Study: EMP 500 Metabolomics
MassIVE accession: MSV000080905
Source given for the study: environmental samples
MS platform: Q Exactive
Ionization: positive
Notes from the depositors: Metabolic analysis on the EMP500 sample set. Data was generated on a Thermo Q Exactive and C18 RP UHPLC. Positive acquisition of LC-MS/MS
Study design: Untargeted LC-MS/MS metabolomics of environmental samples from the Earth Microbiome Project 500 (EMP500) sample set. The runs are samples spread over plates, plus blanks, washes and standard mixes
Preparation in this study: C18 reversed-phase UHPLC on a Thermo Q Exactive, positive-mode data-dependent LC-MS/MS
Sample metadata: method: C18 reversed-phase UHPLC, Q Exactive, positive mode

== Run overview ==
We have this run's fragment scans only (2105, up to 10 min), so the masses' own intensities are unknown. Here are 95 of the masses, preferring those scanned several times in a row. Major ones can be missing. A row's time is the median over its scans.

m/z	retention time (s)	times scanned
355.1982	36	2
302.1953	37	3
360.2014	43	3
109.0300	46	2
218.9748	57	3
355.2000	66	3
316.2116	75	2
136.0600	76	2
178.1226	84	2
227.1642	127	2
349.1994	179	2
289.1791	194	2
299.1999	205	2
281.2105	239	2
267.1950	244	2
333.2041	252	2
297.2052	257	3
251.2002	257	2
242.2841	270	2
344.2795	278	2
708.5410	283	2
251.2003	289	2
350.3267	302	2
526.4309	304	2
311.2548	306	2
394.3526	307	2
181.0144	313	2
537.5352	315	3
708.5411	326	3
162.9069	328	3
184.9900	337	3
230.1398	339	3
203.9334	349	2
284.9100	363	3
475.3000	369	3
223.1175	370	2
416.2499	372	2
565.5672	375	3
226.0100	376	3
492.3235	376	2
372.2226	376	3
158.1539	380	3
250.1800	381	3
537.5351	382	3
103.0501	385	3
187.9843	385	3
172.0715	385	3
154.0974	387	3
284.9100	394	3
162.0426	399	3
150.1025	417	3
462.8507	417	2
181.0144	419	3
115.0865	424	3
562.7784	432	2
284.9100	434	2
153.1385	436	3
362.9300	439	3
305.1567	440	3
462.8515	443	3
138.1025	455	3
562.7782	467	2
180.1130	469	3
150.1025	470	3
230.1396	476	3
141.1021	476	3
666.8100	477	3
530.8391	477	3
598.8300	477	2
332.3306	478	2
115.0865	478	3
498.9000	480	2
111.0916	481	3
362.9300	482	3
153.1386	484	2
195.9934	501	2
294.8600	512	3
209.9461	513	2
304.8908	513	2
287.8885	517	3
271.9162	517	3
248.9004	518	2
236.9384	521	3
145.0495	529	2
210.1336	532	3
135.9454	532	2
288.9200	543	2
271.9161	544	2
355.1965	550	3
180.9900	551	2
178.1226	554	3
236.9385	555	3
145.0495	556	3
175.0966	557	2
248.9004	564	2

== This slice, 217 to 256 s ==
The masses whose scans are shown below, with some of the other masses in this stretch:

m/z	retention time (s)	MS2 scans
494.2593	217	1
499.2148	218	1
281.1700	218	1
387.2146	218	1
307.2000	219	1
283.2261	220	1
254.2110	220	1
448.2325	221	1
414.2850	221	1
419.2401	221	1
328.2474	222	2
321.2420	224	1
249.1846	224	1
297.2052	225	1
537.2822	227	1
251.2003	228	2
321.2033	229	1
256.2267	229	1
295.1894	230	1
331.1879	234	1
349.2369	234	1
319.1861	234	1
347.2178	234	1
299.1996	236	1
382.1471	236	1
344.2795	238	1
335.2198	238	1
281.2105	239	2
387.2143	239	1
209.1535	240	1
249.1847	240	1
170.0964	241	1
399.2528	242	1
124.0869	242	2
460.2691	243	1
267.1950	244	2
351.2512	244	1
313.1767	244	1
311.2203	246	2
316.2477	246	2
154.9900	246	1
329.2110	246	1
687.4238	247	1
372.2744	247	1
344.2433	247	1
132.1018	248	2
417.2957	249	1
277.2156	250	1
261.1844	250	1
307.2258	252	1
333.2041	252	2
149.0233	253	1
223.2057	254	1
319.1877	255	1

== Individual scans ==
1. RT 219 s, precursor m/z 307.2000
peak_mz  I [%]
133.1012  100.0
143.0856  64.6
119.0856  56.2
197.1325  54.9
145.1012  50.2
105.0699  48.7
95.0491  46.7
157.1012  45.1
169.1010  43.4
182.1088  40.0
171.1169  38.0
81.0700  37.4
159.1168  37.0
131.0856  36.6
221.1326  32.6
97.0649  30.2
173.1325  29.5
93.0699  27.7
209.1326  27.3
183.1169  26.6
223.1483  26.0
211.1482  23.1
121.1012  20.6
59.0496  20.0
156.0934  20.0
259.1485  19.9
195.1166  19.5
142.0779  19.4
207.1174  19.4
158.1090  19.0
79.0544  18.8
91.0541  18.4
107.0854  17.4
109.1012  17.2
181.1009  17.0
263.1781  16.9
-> Low-mass fragments fit 173.1325 C13H17+, 171.1169 C13H15+, 159.1168 C12H15+, 157.1012 C12H13+, 145.1012 C11H13+, 143.0856 C11H11+, 133.1012 C10H13+, 131.0856 C10H11+, 121.1012 C9H13+, 119.0856 C9H11+, 109.1012 C8H13+, 107.0854 C8H11+, 105.0699 C8H9+, 97.0649 C6H9O+, 95.0491 C6H7O+, 93.0699 C7H9+, 91.0541 C7H7+, 81.0700 C6H9+, 79.0544 C6H7+, 59.0496 C3H7O+. Possible markers: 91.0541 (benzyl or tropylium).

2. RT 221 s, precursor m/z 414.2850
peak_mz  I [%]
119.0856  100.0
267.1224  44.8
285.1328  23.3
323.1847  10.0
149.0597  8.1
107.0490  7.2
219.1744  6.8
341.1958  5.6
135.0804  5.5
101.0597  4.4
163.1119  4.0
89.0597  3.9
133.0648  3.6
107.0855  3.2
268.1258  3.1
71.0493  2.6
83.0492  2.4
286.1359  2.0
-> Tentatively CC(C)(C)c1cc(CCC(=O)OCC(CO)(CO)CO)cc(C(C)(C)C)c1O (C22H36O6, [M+NH4]+).
Peaks: 101.0597 C5H9O2+; 107.0490 C7H7O+; 119.0856 C9H11+; 135.0804 C9H11O+; 149.0597 C9H9O2+; 219.1744 C15H23O+ loss of C7H17NO5; 285.1328 C14H21O6+ loss of C8H19N; 341.1958 C18H29O6+ loss of C4H11N
Chance of each structure for C22H36O6 [M+NH4]+: CC(C)(C)c1cc(CCC(=O)OCC(CO)(CO)CO)cc(C(C)(C)C)c1O, p=64%; other, p=36%

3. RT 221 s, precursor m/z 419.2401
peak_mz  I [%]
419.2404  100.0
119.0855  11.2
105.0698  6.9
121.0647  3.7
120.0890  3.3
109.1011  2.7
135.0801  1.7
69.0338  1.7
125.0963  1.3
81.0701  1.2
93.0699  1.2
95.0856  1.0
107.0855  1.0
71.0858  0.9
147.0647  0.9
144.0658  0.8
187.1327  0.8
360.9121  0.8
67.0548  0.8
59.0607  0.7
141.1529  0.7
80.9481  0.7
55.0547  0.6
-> Appears at about the same time as scan 2, and the two masses fit one molecule, C22H36O6, as [M+NH4]+ there and [M+Na]+ here. So this ion is probably C22H36NaO6+.
Peaks: 55.0547 C4H7+; 67.0548 C5H7+; 69.0338 C4H5O+; 71.0858 C5H11+; 81.0701 C6H9+; 93.0699 C7H9+; 95.0856 C7H11+; 105.0698 C8H9+; 107.0855 C8H11+; 109.1011 C8H13+; 119.0855 C9H11+; 121.0647 C8H9O+; 125.0963 C8H13O+; 135.0801 C9H11O+; 147.0647 C6H11O4+; 187.1327 C10H19O3+; 419.2404 C22H36NaO6+ precursor

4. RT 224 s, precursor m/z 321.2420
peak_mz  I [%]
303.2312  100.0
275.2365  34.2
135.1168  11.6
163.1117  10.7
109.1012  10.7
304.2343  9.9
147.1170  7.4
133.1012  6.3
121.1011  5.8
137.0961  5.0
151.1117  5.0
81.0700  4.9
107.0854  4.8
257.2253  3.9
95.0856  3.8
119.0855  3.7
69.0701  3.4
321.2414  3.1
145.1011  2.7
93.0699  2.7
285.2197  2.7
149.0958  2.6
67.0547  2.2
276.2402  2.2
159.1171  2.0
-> Tentatively 12,15-Epoxy-13,14-dimethyloctadeca-12,14,16-trienoic acid, CC=Cc1oc(CCCCCCCCCCC(=O)O)c(C)c1C or a related isomer (C20H32O3, [M+H]+).
Peaks: 81.0700 C6H9+; 107.0854 C8H11+; 109.1012 C8H13+; 121.1011 C9H13+; 133.1012 C10H13+ loss of C10H20O3; 135.1168 C10H15+ loss of C10H18O3; 137.0961 C9H13O+ loss of C11H20O2; 147.1170 C11H15+ loss of C9H18O3; 151.1117 C10H15O+ loss of C10H18O2; 163.1117 C11H15O+ loss of C9H18O2; 275.2365 C19H31O+ loss of CH2O2; 303.2312 C20H31O2+ loss of H2O; 321.2414 C20H33O3+ precursor

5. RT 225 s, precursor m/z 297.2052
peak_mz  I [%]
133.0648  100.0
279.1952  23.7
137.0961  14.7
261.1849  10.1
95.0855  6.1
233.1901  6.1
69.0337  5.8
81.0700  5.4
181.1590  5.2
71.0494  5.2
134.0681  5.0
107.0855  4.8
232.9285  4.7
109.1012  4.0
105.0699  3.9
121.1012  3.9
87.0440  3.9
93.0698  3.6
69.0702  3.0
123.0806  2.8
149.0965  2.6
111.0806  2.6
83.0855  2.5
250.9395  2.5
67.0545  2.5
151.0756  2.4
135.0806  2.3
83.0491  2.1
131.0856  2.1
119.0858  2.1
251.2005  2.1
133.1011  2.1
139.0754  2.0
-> Best ion formula, uncertain: C17H29O4+. A better scan would help confirm this.
Peaks: 69.0337 C4H5O+; 71.0494 C4H7O+; 81.0700 C6H9+; 95.0855 C7H11+; 107.0855 C8H11+ loss of C9H18O4; 133.0648 C9H9O+; 137.0961 C9H13O+ loss of C8H16O3; 181.1590 C12H21O+ loss of C5H8O3; 233.1901 C16H25O+ loss of CH2O2 + H2O; 261.1849 C17H25O2+ loss of 2 H2O; 279.1952 C17H27O3+ loss of H2O

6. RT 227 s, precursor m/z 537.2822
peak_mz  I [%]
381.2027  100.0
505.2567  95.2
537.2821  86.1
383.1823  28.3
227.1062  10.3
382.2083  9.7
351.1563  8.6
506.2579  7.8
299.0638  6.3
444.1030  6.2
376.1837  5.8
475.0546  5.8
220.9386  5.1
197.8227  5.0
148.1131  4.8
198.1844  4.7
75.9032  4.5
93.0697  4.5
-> Best ion formula, uncertain: C30H42NaO7+.
Peaks: 93.0697 C7H9+; 227.1062 C15H15O2+; 351.1563 C20H24NaO4+ loss of C10H18O3; 381.2027 C22H30NaO4+ loss of C8H12O3; 383.1823 C21H28NaO5+ loss of C9H14O2; 505.2567 C29H38NaO6+ loss of CH4O; 537.2821 C30H42NaO7+ precursor
Chance of each structure for C30H42O7 [M+Na]+: Stigmatellin, CC=C(C)C=CC=CC(OC)C(C)C(OC)C(C)CCc1oc2c(O)c(OC)cc(OC)c2c(=O)c1C, p=34%; COC1OC(C)(C2CC(C)=C(C)C(=O)O2)C2CCC3C4CC(O)C5(OC)CC=CC(=O)C5(C)C4CCC132, p=6%; COC1CC(=O)C2(C)C3CCC45C(OC)OC(C)(C6CC(C)=C(C)C(=O)O6)C4CCC5C3CC3OC32C1, p=4%; other, p=56%

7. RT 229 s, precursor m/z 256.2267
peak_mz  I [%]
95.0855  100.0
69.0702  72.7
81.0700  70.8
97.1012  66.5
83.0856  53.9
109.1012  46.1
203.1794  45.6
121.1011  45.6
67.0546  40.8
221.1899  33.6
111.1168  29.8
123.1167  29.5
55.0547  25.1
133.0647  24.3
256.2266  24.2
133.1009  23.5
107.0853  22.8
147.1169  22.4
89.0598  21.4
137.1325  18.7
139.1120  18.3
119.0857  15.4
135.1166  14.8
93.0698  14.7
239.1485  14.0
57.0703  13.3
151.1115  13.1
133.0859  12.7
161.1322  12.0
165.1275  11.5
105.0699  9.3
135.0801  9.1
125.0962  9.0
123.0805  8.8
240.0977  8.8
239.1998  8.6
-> Likely formula C15H26O2 ([M+NH4]+, ion C15H30NO2+).
Peaks: 55.0547 C4H7+; 57.0703 C4H9+ loss of C11H21NO2; 67.0546 C5H7+ loss of C10H23NO2; 69.0702 C5H9+ loss of C10H21NO2; 81.0700 C6H9+ loss of C9H21NO2; 83.0856 C6H11+ loss of C9H19NO2; 93.0698 C7H9+; 95.0855 C7H11+ loss of C8H19NO2; 97.1012 C7H13+ loss of C8H17NO2; 105.0699 C8H9+; 107.0853 C8H11+; 109.1012 C8H13+ loss of C7H17NO2; 111.1168 C8H15+ loss of C7H15NO2; 119.0857 C9H11+; 121.1011 C9H13+; 123.0805 C8H11O+; 123.1167 C9H15+ loss of C6H15NO2; 125.0962 C8H13O+ loss of C7H17NO; 133.1009 C10H13+; 135.0801 C9H11O+; 135.1166 C10H15+; 137.1325 C10H17+ loss of C5H13NO2; 139.1120 C9H15O+ loss of C6H15NO; 161.1322 C12H17+; 203.1794 C15H23+ loss of 2 H2O + NH3; 221.1899 C15H25O+ loss of H2O + NH3; 239.1998 C15H27O2+ loss of NH3; 256.2266 C15H30NO2+ precursor

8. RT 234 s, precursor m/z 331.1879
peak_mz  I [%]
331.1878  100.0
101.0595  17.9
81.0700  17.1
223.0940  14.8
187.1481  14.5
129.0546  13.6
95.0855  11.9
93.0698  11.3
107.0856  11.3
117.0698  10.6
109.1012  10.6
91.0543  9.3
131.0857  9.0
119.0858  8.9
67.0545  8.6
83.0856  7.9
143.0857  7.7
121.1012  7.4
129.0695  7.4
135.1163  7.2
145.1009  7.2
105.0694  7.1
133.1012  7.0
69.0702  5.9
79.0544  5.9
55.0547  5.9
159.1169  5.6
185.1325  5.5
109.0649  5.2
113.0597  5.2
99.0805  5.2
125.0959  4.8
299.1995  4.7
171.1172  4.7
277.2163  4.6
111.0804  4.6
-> Likely formula C18H28O4 ([M+Na]+, ion C18H28NaO4+). A better scan would help confirm this.
Peaks: 55.0547 C4H7+; 67.0545 C5H7+; 69.0702 C5H9+; 79.0544 C6H7+; 81.0700 C6H9+; 83.0856 C6H11+; 91.0543 C7H7+; 93.0698 C7H9+; 95.0855 C7H11+; 99.0805 C6H11O+; 101.0595 C5H9O2+; 105.0694 C8H9+; 107.0856 C8H11+; 109.0649 C7H9O+; 109.1012 C8H13+; 111.0804 C7H11O+; 113.0597 C6H9O2+; 117.0698 C9H9+; 119.0858 C9H11+; 121.1012 C9H13+; 125.0959 C8H13O+; 129.0546 C6H9O3+; 129.0695 C10H9+; 131.0857 C10H11+; 133.1012 C10H13+ loss of C8H15NaO4; 135.1163 C10H15+ loss of C8H13NaO4; 143.0857 C11H11+; 145.1009 C11H13+ loss of C7H15NaO4; 159.1169 C12H15+ loss of C6H13NaO4; 171.1172 C13H15+; 185.1325 C14H17+; 187.1481 C14H19+ loss of C4H9NaO4; 223.0940 C10H16NaO4+ loss of C8H12; 331.1878 C18H28NaO4+ precursor

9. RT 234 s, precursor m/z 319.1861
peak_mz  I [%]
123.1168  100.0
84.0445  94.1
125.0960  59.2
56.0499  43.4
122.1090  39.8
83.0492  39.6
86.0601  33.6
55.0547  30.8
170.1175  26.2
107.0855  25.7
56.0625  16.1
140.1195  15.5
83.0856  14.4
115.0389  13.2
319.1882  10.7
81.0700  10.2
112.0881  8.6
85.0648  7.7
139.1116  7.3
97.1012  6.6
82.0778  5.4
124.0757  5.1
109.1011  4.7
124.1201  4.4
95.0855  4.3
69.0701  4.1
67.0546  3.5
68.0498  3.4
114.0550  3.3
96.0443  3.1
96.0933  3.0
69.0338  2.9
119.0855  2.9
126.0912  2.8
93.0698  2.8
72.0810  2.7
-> Likely formula C14H23NO6 ([M+NH4]+, ion C14H27N2O6+). Another ion of the same compound would help confirm this.
Peaks: 55.0547 C4H7+; 56.0499 C3H6N+; 69.0701 C5H9+; 81.0700 C6H9+; 83.0492 C5H7O+; 83.0856 C6H11+; 84.0445 C4H6NO+; 85.0648 C5H9O+; 86.0601 C4H8NO+; 95.0855 C7H11+; 97.1012 C7H13+; 107.0855 C8H11+; 109.1011 C8H13+; 115.0389 C5H7O3+; 123.1168 C9H15+ loss of C5H12N2O6; 124.0757 C7H10NO+ loss of C7H17NO5; 125.0960 C8H13O+ loss of C6H14N2O5; 139.1116 C9H15O+ loss of C5H12N2O5; 170.1175 C9H16NO2+ loss of C5H11NO4; 319.1882 C14H27N2O6+ precursor

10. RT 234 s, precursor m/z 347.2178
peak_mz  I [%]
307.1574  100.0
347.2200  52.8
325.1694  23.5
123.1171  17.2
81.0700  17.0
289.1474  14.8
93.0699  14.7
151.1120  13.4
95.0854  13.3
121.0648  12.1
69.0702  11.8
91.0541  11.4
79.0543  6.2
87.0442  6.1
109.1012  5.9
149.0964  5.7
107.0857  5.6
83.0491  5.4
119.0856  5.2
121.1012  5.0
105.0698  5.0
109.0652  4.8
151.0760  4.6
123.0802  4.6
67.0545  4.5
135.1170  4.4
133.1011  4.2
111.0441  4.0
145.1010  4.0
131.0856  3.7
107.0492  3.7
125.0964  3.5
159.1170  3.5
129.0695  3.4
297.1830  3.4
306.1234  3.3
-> Best ion formula, uncertain: C19H32NaO4+. A better scan would help confirm this.

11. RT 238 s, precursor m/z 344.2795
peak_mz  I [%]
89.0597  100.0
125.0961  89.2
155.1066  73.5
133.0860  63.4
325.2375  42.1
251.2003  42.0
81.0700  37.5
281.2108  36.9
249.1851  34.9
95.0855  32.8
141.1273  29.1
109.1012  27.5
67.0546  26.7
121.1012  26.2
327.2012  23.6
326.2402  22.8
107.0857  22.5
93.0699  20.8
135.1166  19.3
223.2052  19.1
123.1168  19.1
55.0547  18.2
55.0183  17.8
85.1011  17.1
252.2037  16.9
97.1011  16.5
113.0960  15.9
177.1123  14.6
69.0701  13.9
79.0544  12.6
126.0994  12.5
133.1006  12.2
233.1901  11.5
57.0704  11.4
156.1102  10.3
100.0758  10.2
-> Likely formula C19H34O4 ([M+NH4]+, ion C19H38NO4+).
Peaks: 55.0183 C3H3O+; 55.0547 C4H7+; 57.0704 C4H9+; 67.0546 C5H7+; 69.0701 C5H9+; 79.0544 C6H7+; 81.0700 C6H9+; 85.1011 C6H13+; 93.0699 C7H9+; 95.0855 C7H11+; 97.1011 C7H13+; 107.0857 C8H11+; 109.1012 C8H13+; 113.0960 C7H13O+; 121.1012 C9H13+; 123.1168 C9H15+; 125.0961 C8H13O+; 133.1006 C10H13+; 135.1166 C10H15+; 141.1273 C9H17O+; 155.1066 C9H15O2+ loss of C10H23NO2; 223.2052 C15H27O+ loss of C4H11NO3; 233.1901 C16H25O+; 249.1851 C16H25O2+; 251.2003 C16H27O2+; 281.2108 C17H29O3+

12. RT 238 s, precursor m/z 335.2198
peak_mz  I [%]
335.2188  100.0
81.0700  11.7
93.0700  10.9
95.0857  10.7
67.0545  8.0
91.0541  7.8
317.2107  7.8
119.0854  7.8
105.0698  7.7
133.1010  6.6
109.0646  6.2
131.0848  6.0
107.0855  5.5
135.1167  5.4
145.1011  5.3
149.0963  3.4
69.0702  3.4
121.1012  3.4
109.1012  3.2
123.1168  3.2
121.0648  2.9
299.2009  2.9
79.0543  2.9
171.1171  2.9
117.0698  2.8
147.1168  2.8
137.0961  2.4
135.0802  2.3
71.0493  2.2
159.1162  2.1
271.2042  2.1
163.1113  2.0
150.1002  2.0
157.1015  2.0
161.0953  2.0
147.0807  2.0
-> Best ion formula, uncertain: C18H32NaO4+.
Peaks: 67.0545 C5H7+; 69.0702 C5H9+; 71.0493 C4H7O+; 79.0543 C6H7+; 81.0700 C6H9+; 91.0541 C7H7+; 93.0700 C7H9+; 95.0857 C7H11+; 105.0698 C8H9+; 107.0855 C8H11+; 109.0646 C7H9O+; 109.1012 C8H13+; 117.0698 C9H9+; 119.0854 C9H11+; 121.0648 C8H9O+; 121.1012 C9H13+; 123.1168 C9H15+; 131.0848 C10H11+; 133.1010 C10H13+; 135.0802 C9H11O+; 135.1167 C10H15+; 137.0961 C9H13O+ loss of C9H19NaO3; 145.1011 C11H13+; 147.0807 C10H11O+; 147.1168 C11H15+; 149.0963 C10H13O+; 157.1015 C12H13+; 159.1162 C12H15+; 161.0953 C11H13O+; 163.1113 C11H15O+; 171.1171 C13H15+; 271.2042 C17H28NaO+ loss of CH2O2 + H2O; 335.2188 C18H32NaO4+ precursor

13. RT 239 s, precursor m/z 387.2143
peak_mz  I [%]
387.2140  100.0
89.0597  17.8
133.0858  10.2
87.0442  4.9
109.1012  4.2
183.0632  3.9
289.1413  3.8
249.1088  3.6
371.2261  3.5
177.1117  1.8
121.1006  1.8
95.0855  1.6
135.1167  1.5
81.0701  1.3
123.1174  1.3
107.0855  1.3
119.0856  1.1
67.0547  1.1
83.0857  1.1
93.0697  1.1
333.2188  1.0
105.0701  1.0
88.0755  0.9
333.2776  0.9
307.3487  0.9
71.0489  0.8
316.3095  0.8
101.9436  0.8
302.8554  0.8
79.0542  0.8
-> Best ion formula, uncertain: C21H32NaO5+.
Peaks: 67.0547 C5H7+; 71.0489 C4H7O+; 79.0542 C6H7+; 81.0701 C6H9+; 83.0857 C6H11+; 87.0442 C4H7O2+; 93.0697 C7H9+; 95.0855 C7H11+; 105.0701 C8H9+; 107.0855 C8H11+; 109.1012 C8H13+; 119.0856 C9H11+; 121.1006 C9H13+; 123.1174 C9H15+; 135.1167 C10H15+; 183.0632 C7H12NaO4+; 249.1088 C12H18NaO4+ loss of C9H14O; 289.1413 C15H22NaO4+ loss of C6H10O; 387.2140 C21H32NaO5+ precursor

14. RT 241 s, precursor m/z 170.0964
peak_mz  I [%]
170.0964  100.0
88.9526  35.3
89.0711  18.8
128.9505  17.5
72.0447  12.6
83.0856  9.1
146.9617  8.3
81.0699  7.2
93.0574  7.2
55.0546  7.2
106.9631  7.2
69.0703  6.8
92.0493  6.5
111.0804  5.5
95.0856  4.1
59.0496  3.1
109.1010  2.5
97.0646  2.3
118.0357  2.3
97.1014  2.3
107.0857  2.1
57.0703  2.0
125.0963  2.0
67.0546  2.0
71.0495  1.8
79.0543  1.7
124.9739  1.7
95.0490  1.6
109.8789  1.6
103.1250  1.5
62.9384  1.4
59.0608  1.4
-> Best ion formula, uncertain: C12H12N+.

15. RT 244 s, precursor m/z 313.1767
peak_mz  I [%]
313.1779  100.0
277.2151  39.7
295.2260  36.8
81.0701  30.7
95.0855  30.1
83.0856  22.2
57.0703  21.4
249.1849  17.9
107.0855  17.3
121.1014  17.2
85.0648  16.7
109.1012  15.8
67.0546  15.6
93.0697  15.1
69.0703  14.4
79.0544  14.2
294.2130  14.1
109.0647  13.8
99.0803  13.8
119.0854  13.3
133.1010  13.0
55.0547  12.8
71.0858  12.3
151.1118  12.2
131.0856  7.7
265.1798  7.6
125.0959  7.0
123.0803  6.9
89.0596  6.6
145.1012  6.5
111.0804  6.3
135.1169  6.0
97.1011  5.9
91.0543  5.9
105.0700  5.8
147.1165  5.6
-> Best ion formula, uncertain: C18H26NaO3+. Another ion of the same compound would help confirm this.
Peaks: 55.0547 C4H7+; 57.0703 C4H9+; 67.0546 C5H7+; 69.0703 C5H9+; 71.0858 C5H11+; 79.0544 C6H7+; 81.0701 C6H9+; 83.0856 C6H11+; 85.0648 C5H9O+; 91.0543 C7H7+; 93.0697 C7H9+; 95.0855 C7H11+; 97.1011 C7H13+; 99.0803 C6H11O+; 105.0700 C8H9+; 107.0855 C8H11+; 109.0647 C7H9O+; 109.1012 C8H13+; 111.0804 C7H11O+; 119.0854 C9H11+ loss of C9H15NaO3; 121.1014 C9H13+ loss of C9H13NaO3; 123.0803 C8H11O+ loss of C10H15NaO2; 125.0959 C8H13O+ loss of C10H13NaO2; 131.0856 C10H11+ loss of C8H15NaO3; 133.1010 C10H13+ loss of C8H13NaO3; 135.1169 C10H15+ loss of C8H11NaO3; 145.1012 C11H13+ loss of C7H13NaO3; 147.1165 C11H15+ loss of C7H11NaO3; 151.1118 C10H15O+ loss of C8H11NaO2; 249.1849 C16H25O2+ loss of C2HNaO; 265.1798 C16H25O3+ loss of C2HNa; 313.1779 C18H26NaO3+ precursor

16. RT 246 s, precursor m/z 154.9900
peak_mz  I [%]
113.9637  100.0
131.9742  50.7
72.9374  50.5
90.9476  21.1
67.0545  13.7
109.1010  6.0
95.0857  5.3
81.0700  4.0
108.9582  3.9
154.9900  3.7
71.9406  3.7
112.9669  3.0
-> Likely inorganic or metal-containing ion.

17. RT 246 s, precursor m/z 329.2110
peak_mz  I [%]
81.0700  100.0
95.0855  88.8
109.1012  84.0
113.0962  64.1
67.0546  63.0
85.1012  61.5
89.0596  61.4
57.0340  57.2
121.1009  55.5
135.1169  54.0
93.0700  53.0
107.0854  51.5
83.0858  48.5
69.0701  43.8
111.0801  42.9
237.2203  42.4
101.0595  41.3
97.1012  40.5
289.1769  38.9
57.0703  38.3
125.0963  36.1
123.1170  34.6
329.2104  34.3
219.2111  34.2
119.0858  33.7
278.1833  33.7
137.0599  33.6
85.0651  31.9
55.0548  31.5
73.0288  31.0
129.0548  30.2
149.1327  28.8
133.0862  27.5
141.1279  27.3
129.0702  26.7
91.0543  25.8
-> Best ion formula, uncertain: C21H29O3+.
Peaks: 55.0548 C4H7+; 57.0340 C3H5O+; 57.0703 C4H9+; 67.0546 C5H7+; 69.0701 C5H9+; 73.0288 C3H5O2+; 81.0700 C6H9+; 83.0858 C6H11+; 85.0651 C5H9O+; 85.1012 C6H13+; 91.0543 C7H7+; 93.0700 C7H9+; 95.0855 C7H11+; 97.1012 C7H13+; 101.0595 C5H9O2+; 107.0854 C8H11+; 109.1012 C8H13+; 111.0801 C7H11O+; 113.0962 C7H13O+; 119.0858 C9H11+; 121.1009 C9H13+; 123.1170 C9H15+; 125.0963 C8H13O+; 129.0548 C6H9O3+; 129.0702 C10H9+; 135.1169 C10H15+ loss of C11H14O3; 137.0599 C8H9O2+ loss of C13H20O; 141.1279 C9H17O+ loss of C12H12O2; 149.1327 C11H17+ loss of C10H12O3; 329.2104 C21H29O3+ precursor

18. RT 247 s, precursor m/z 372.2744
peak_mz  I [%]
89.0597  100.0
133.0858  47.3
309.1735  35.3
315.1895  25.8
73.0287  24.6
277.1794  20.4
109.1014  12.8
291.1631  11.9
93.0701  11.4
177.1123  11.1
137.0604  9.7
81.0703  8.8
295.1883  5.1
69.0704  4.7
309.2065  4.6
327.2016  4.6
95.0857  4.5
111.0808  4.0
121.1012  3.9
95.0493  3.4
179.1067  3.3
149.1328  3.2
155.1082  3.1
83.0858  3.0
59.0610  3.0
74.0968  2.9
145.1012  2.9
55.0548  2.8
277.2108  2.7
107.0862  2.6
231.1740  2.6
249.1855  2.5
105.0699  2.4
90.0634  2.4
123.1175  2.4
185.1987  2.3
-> Likely formula C20H34O5 ([M+NH4]+, ion C20H38NO5+).
Peaks: 69.0704 C5H9+; 73.0287 C3H5O2+; 81.0703 C6H9+; 93.0701 C7H9+; 95.0857 C7H11+; 109.1014 C8H13+; 111.0808 C7H11O+; 137.0604 C8H9O2+; 277.1794 C17H25O3+; 309.2065 C18H29O4+

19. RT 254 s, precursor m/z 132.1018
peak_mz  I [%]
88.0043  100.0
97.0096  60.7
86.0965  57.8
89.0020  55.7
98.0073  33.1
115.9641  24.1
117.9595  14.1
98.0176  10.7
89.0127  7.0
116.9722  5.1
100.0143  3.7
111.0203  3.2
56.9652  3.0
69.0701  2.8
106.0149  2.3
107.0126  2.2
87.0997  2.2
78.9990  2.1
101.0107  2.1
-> Composition C6H14NO2+; not identified further. Much of the strong signal is not assigned to this ion.

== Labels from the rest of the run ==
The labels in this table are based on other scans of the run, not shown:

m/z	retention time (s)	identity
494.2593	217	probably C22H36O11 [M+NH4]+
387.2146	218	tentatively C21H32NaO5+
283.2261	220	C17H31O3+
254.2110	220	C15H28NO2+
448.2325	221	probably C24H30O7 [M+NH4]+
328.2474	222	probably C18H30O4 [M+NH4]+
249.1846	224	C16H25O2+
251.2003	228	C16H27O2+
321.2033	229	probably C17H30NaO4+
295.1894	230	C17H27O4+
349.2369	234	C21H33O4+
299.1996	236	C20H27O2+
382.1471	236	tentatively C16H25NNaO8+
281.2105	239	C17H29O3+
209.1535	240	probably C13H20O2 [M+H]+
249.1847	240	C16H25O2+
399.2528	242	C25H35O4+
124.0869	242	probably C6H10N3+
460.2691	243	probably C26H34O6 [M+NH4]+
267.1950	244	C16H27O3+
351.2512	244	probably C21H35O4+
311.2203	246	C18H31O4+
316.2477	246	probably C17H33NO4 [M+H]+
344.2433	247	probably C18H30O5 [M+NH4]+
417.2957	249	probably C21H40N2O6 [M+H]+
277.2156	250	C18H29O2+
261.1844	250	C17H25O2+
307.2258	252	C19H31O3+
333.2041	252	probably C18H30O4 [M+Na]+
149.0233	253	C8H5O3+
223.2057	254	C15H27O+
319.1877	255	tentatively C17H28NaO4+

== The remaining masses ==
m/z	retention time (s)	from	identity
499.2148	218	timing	probably [M+Na]+ of the molecule that gives 494.2593 (C22H36O11)
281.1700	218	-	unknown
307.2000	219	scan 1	unknown
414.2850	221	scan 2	tentatively CC(C)(C)c1cc(CCC(=O)OCC(CO)(CO)CO)cc(C(C)(C)C)c1O, C22H36O6 [M+NH4]+, usually a lab contaminant
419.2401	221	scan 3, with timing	probably [M+Na]+ of the molecule that gives 414.2850 (C22H36O6), usually a lab contaminant
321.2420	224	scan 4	tentatively 12,15-Epoxy-13,14-dimethyloctadeca-12,14,16-trienoic acid or an isomer, C20H32O3 [M+H]+
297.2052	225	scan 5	tentatively C17H29O4+
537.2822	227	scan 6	tentatively C30H42NaO7+
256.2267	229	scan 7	probably C15H26O2 [M+NH4]+
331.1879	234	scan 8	probably C18H28O4 [M+Na]+
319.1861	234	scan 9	probably C14H23NO6 [M+NH4]+
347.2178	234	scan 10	tentatively C19H32NaO4+
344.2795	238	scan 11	probably C19H34O4 [M+NH4]+
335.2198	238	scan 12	tentatively C18H32NaO4+
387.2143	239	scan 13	tentatively C21H32NaO5+
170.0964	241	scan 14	tentatively C12H12N+
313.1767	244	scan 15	tentatively C18H26NaO3+
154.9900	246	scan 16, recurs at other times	probably an inorganic or metal-containing ion (perhaps background, or a peak's tail)
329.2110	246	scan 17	tentatively C21H29O3+
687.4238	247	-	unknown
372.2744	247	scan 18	probably C20H34O5 [M+NH4]+
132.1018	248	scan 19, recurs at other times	probably C6H14NO2+ (the spectrum may be mixed) (perhaps background, or a peak's tail)

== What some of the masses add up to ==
- At 217 s, 2 masses probably come from one molecule, C22H36O11: 494.2593 [M+NH4]+ and 499.2148 [M+Na]+.
- At 221 s, 2 masses probably come from one molecule, tentatively CC(C)(C)c1cc(CCC(=O)OCC(CO)(CO)CO)cc(C(C)(C)C)c1O (C22H36O6), usually a lab contaminant: 414.2850 [M+NH4]+ and 419.2401 [M+Na]+.